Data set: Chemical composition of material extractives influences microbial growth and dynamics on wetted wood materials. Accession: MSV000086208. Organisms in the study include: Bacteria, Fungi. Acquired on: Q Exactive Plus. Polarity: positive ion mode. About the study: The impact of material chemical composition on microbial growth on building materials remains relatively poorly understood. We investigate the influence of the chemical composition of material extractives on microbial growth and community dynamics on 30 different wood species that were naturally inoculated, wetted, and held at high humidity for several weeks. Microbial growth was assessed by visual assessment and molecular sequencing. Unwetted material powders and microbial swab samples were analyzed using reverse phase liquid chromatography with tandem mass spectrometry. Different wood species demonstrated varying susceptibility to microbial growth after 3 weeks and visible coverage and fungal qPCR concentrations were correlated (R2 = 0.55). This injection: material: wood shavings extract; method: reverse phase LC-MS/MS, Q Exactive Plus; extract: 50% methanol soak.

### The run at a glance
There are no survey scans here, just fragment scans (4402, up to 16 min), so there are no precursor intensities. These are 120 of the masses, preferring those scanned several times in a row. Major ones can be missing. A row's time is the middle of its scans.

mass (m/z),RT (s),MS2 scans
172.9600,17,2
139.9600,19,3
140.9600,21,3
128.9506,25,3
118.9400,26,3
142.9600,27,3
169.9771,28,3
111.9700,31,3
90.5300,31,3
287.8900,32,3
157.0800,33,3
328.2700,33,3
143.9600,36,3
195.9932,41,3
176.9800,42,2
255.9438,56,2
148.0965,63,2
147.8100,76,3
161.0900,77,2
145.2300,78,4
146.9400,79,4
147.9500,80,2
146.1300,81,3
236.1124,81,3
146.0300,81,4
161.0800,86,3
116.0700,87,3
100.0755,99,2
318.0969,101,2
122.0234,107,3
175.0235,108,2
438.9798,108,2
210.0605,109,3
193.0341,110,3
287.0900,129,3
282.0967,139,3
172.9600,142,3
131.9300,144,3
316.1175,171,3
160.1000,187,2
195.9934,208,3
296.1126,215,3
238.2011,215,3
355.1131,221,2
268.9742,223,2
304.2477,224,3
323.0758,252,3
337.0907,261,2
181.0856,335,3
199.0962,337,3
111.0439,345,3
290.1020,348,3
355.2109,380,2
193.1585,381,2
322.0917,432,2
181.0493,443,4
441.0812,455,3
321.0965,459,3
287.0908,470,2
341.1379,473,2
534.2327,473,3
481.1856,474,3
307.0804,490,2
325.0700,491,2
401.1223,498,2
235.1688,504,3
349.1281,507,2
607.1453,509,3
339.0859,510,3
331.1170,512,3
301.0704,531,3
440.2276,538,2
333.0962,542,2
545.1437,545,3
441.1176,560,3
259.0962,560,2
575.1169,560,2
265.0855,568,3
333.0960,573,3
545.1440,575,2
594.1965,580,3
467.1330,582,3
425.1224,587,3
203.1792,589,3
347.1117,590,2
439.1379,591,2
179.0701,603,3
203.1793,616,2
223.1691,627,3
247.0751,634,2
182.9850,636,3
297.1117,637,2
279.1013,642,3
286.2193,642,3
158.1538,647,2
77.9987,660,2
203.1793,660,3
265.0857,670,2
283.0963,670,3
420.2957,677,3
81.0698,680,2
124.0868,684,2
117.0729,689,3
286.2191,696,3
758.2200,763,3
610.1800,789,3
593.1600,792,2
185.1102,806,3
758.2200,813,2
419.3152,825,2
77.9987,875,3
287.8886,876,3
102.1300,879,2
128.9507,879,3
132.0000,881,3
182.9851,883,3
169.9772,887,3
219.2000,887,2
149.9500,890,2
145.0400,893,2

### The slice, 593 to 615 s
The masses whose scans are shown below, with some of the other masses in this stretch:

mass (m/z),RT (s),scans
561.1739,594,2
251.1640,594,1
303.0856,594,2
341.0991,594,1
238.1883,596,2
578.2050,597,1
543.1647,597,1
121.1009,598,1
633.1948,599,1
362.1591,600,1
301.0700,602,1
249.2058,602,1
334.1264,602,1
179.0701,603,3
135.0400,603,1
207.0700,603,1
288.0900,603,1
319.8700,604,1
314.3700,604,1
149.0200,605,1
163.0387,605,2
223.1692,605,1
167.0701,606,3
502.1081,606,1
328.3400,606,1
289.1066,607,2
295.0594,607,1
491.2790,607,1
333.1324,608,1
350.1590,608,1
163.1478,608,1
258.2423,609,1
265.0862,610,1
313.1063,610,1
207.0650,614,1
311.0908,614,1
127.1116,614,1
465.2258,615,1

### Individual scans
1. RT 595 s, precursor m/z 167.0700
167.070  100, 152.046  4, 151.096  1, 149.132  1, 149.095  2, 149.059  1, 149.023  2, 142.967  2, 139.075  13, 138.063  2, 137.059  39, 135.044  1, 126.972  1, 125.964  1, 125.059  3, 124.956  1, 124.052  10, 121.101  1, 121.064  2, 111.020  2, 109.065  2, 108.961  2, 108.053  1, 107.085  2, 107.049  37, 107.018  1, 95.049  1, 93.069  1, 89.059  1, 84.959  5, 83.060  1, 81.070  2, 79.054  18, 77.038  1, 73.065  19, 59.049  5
Ion formula C9H11O3+; adduct and structure open. Confidence 1.00.
Fragment ions: 59.049 C3H7O+; 79.054 C6H7+ loss of C3H4O3; 107.049 C7H7O+ loss of C2H4O2; 109.065 C7H9O+ loss of C2H2O2; 121.064 C8H9O+ loss of CH2O2; 124.052 C7H8O2+•; 125.059 C7H9O2+ loss of C2H2O; 137.059 C8H9O2+ loss of CH2O; 139.075 C8H11O2+ loss of CO; 167.070 precursor

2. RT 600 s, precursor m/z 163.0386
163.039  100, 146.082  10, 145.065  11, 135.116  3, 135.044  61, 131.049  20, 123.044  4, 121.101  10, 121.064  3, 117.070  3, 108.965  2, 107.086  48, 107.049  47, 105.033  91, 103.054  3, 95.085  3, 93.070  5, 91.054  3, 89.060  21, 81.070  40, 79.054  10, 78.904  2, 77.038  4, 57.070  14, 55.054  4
Ion formula C9H7O3+; adduct and structure open. May be an in-source fragment. Confidence 1.00.
Fragment ions: 77.038 C6H5+ loss of C3H2O3; 79.054 C6H7+ loss of C3O3; 105.033 C7H5O+ loss of C2H2O2; 107.049 C7H7O+ loss of C2O2; 135.044 C8H7O2+ loss of CO; 163.039 precursor

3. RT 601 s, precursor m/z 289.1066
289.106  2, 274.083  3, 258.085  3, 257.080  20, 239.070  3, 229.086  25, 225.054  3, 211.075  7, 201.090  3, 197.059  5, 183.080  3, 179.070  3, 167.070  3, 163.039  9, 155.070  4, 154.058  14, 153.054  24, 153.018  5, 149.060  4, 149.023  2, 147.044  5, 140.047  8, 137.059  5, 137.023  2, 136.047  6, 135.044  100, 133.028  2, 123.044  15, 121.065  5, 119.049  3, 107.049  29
Ion formula C16H17O5+; adduct and structure open. Confidence 0.99.
Fragment ions: 107.049 C7H7O+; 121.065 C8H9O+; 123.044 C7H7O2+; 135.044 C8H7O2+; 137.059 C8H9O2+; 147.044 C9H7O2+; 153.018 C7H5O4+; 153.054 C8H9O3+; 163.039 C9H7O3+; 197.059 C13H9O2+ loss of C3H8O3; 211.075 C14H11O2+ loss of C2H6O3; 229.086 C14H13O3+ loss of C2H4O2; 257.080 C15H13O4+ loss of CH4O; 289.106 precursor

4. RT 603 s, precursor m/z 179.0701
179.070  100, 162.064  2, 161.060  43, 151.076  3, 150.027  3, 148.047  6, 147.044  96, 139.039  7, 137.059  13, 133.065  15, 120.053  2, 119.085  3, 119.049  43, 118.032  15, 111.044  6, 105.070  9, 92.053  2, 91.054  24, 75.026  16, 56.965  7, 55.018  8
Tentative: Coniferyl aldehyde (C10H10O3, [M+H]+), COc1cc(C=CC=O)ccc1O, or a close isomer.
Fragment ions: 55.018 C3H3O+; 91.054 C7H7+ loss of C3H4O3; 105.070 C8H9+ loss of C2H2O3; 119.049 C8H7O+ loss of C2H4O2; 133.065 C9H9O+ loss of CH2O2; 137.059 C8H9O2+ loss of C2H2O; 147.044 C9H7O2+ loss of CH4O; 151.076 C9H11O2+ loss of CO; 161.060 C10H9O2+ loss of H2O; 179.070 precursor

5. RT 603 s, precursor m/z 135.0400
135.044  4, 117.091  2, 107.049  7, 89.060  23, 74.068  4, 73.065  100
No formula scored well. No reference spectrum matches.

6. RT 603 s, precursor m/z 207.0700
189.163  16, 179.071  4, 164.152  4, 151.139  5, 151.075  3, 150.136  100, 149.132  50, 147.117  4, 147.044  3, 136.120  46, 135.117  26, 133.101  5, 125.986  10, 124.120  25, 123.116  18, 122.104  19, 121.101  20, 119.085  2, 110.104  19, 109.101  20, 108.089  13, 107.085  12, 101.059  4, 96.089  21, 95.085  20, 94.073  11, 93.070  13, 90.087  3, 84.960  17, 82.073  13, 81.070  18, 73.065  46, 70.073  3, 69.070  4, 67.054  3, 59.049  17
Fragments with one fitting formula: 109.101 C8H13+, 95.085 C7H11+, 93.070 C7H9+, 81.070 C6H9+, 73.065 C4H9O+, 59.049 C3H7O+. No formula scored well. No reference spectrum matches.

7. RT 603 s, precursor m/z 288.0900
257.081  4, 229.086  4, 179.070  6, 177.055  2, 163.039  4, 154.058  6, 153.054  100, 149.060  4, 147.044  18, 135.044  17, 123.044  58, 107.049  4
Formula candidates: C12H18NO5S+, score 0.71. The first would be C12H17NO5S as [M+H]+. If C12H18NO5S+: assigned ions: 179.070 C10H11O3+, 153.054 C8H9O3+, 147.044 C9H7O2+, 135.044 C8H7O2+, 123.044 C7H7O2+. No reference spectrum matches.

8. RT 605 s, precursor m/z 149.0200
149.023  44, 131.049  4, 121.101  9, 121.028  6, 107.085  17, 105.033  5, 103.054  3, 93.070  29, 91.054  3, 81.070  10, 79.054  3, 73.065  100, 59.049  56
No formula scored well. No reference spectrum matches.

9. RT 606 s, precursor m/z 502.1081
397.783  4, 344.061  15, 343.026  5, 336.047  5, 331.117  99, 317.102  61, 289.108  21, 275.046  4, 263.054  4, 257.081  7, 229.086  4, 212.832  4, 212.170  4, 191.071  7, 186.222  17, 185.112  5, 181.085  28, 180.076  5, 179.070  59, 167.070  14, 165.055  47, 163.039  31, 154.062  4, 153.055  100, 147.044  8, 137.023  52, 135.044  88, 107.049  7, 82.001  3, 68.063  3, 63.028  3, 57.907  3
Fragments with one fitting formula: 153.055 C8H9O3+, 107.049 C7H7O+. Formula candidates: C18H26NNaO12P+, score 0.16. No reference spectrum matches.

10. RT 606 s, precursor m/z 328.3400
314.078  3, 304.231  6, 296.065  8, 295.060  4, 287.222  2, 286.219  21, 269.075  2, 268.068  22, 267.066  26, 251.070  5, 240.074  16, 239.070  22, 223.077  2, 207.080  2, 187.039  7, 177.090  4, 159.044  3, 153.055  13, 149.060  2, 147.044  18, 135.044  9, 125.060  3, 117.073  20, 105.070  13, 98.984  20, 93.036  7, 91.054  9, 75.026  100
Fragments with one fitting formula: 105.070 C8H9+, 91.054 C7H7+. No formula scored well. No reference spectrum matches.

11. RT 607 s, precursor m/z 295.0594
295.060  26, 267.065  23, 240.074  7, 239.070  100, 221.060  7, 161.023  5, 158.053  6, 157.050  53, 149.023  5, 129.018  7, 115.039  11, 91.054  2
Best ion formula, uncertain: C17H11O5+. Confidence 0.61.
Fragment ions: 129.018 C5H5O4+; 149.023 C8H5O3+; 161.023 C9H5O3+; 221.060 C15H9O2+ loss of C2H2O3; 239.070 C15H11O3+ loss of C2O2; 267.065 C16H11O4+ loss of CO; 295.060 precursor

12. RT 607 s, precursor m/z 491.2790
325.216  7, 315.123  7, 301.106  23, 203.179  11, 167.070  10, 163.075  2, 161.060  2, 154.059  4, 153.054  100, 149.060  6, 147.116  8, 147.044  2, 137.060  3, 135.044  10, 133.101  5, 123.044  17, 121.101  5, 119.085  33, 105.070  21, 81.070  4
Formula candidates: C31H39O5+, score 0.81. If C31H39O5+: peaks explained: 325.216 C22H29O2+, 315.123 C18H19O5+, 301.106 C17H17O5+, 203.179 C15H23+, 167.070 C9H11O3+, 153.054 C8H9O3+, 149.060 C9H9O2+, 147.116 C11H15+, 135.044 C8H7O2+, 133.101 C10H13+, 123.044 C7H7O2+, 121.101 C9H13+, 119.085 C9H11+, 105.070 C8H9+, 81.070 C6H9+. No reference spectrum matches.

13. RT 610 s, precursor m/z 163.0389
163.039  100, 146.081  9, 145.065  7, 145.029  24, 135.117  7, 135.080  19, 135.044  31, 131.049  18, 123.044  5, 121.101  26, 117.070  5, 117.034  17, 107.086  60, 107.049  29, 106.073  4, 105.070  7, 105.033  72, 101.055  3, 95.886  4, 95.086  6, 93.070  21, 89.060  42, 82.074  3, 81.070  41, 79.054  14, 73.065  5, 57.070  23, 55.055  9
C9H7O3+; most likely C9H6O3 as [M+H]+. No structure assigned.

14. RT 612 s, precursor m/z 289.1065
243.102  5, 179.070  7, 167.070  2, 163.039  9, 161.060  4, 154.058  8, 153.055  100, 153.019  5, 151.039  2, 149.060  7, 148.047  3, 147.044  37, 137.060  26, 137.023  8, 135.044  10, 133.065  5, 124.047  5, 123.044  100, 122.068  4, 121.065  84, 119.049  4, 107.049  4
Ion formula C16H17O5+; adduct and structure open. Confidence 1.00.
Fragment ions: 119.049 C8H7O+; 121.065 C8H9O+; 123.044 C7H7O2+; 133.065 C9H9O+; 135.044 C8H7O2+; 137.023 C7H5O3+; 137.060 C8H9O2+; 147.044 C9H7O2+; 149.060 C9H9O2+; 153.055 C8H9O3+; 163.039 C9H7O3+; 179.070 C10H11O3+; 243.102 C15H15O3+ loss of CH2O2

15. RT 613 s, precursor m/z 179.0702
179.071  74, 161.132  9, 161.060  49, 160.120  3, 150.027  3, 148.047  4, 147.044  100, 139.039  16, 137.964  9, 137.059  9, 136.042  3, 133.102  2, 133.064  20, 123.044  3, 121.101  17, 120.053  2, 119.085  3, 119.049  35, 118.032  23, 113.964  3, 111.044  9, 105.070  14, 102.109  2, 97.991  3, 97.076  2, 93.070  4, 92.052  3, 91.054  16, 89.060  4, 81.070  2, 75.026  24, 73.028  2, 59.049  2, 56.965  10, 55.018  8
Formula C10H10O3, ion [M+H]+. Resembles Coniferyl aldehyde (COc1cc(C=CC=O)ccc1O) but not peak for peak; possibly an isomer. Belongs to Benzenoids > Phenols.
Fragment ions: 55.018 C3H3O+; 91.054 C7H7+ loss of C3H4O3; 105.070 C8H9+ loss of C2H2O3; 119.049 C8H7O+ loss of C2H4O2; 123.044 C7H7O2+ loss of C3H4O; 133.064 C9H9O+ loss of CH2O2; 147.044 C9H7O2+ loss of CH4O; 161.060 C10H9O2+ loss of H2O; 179.071 precursor

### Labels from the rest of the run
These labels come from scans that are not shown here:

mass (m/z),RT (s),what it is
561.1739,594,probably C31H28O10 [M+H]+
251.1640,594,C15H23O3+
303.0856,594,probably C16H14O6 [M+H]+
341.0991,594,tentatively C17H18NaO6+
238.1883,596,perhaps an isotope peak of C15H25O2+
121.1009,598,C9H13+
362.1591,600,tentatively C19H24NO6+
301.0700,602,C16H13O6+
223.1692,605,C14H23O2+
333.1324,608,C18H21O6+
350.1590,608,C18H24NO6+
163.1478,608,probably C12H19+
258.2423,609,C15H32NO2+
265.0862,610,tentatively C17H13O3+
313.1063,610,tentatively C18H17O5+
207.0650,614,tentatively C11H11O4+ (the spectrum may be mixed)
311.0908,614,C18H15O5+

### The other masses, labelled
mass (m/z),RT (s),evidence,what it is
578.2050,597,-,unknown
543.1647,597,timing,probably [M+H-H2O]+ of the molecule that gives 561.1739 (C31H28O10)
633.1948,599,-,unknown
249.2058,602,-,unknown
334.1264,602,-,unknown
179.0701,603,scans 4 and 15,"tentatively Coniferyl aldehyde or an isomer, C10H10O3 [M+H]+"
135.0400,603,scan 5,unknown
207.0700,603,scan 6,unknown
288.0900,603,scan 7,unknown
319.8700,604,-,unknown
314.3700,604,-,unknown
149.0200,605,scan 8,unknown
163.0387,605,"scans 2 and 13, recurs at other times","probably C9H6O3 [M+H]+ (perhaps background, or a peak's tail)"
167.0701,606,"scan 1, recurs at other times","C9H11O3+ (perhaps background, or a peak's tail)"
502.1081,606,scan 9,unknown
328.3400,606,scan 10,unknown
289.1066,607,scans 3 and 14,C16H17O5+
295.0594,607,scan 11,tentatively C17H11O5+
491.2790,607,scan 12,unknown
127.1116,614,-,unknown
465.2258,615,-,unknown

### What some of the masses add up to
- At 594 s, 2 masses probably come from one molecule, C31H28O10: 561.1739 [M+H]+ and 543.1647 [M+H-H2O]+.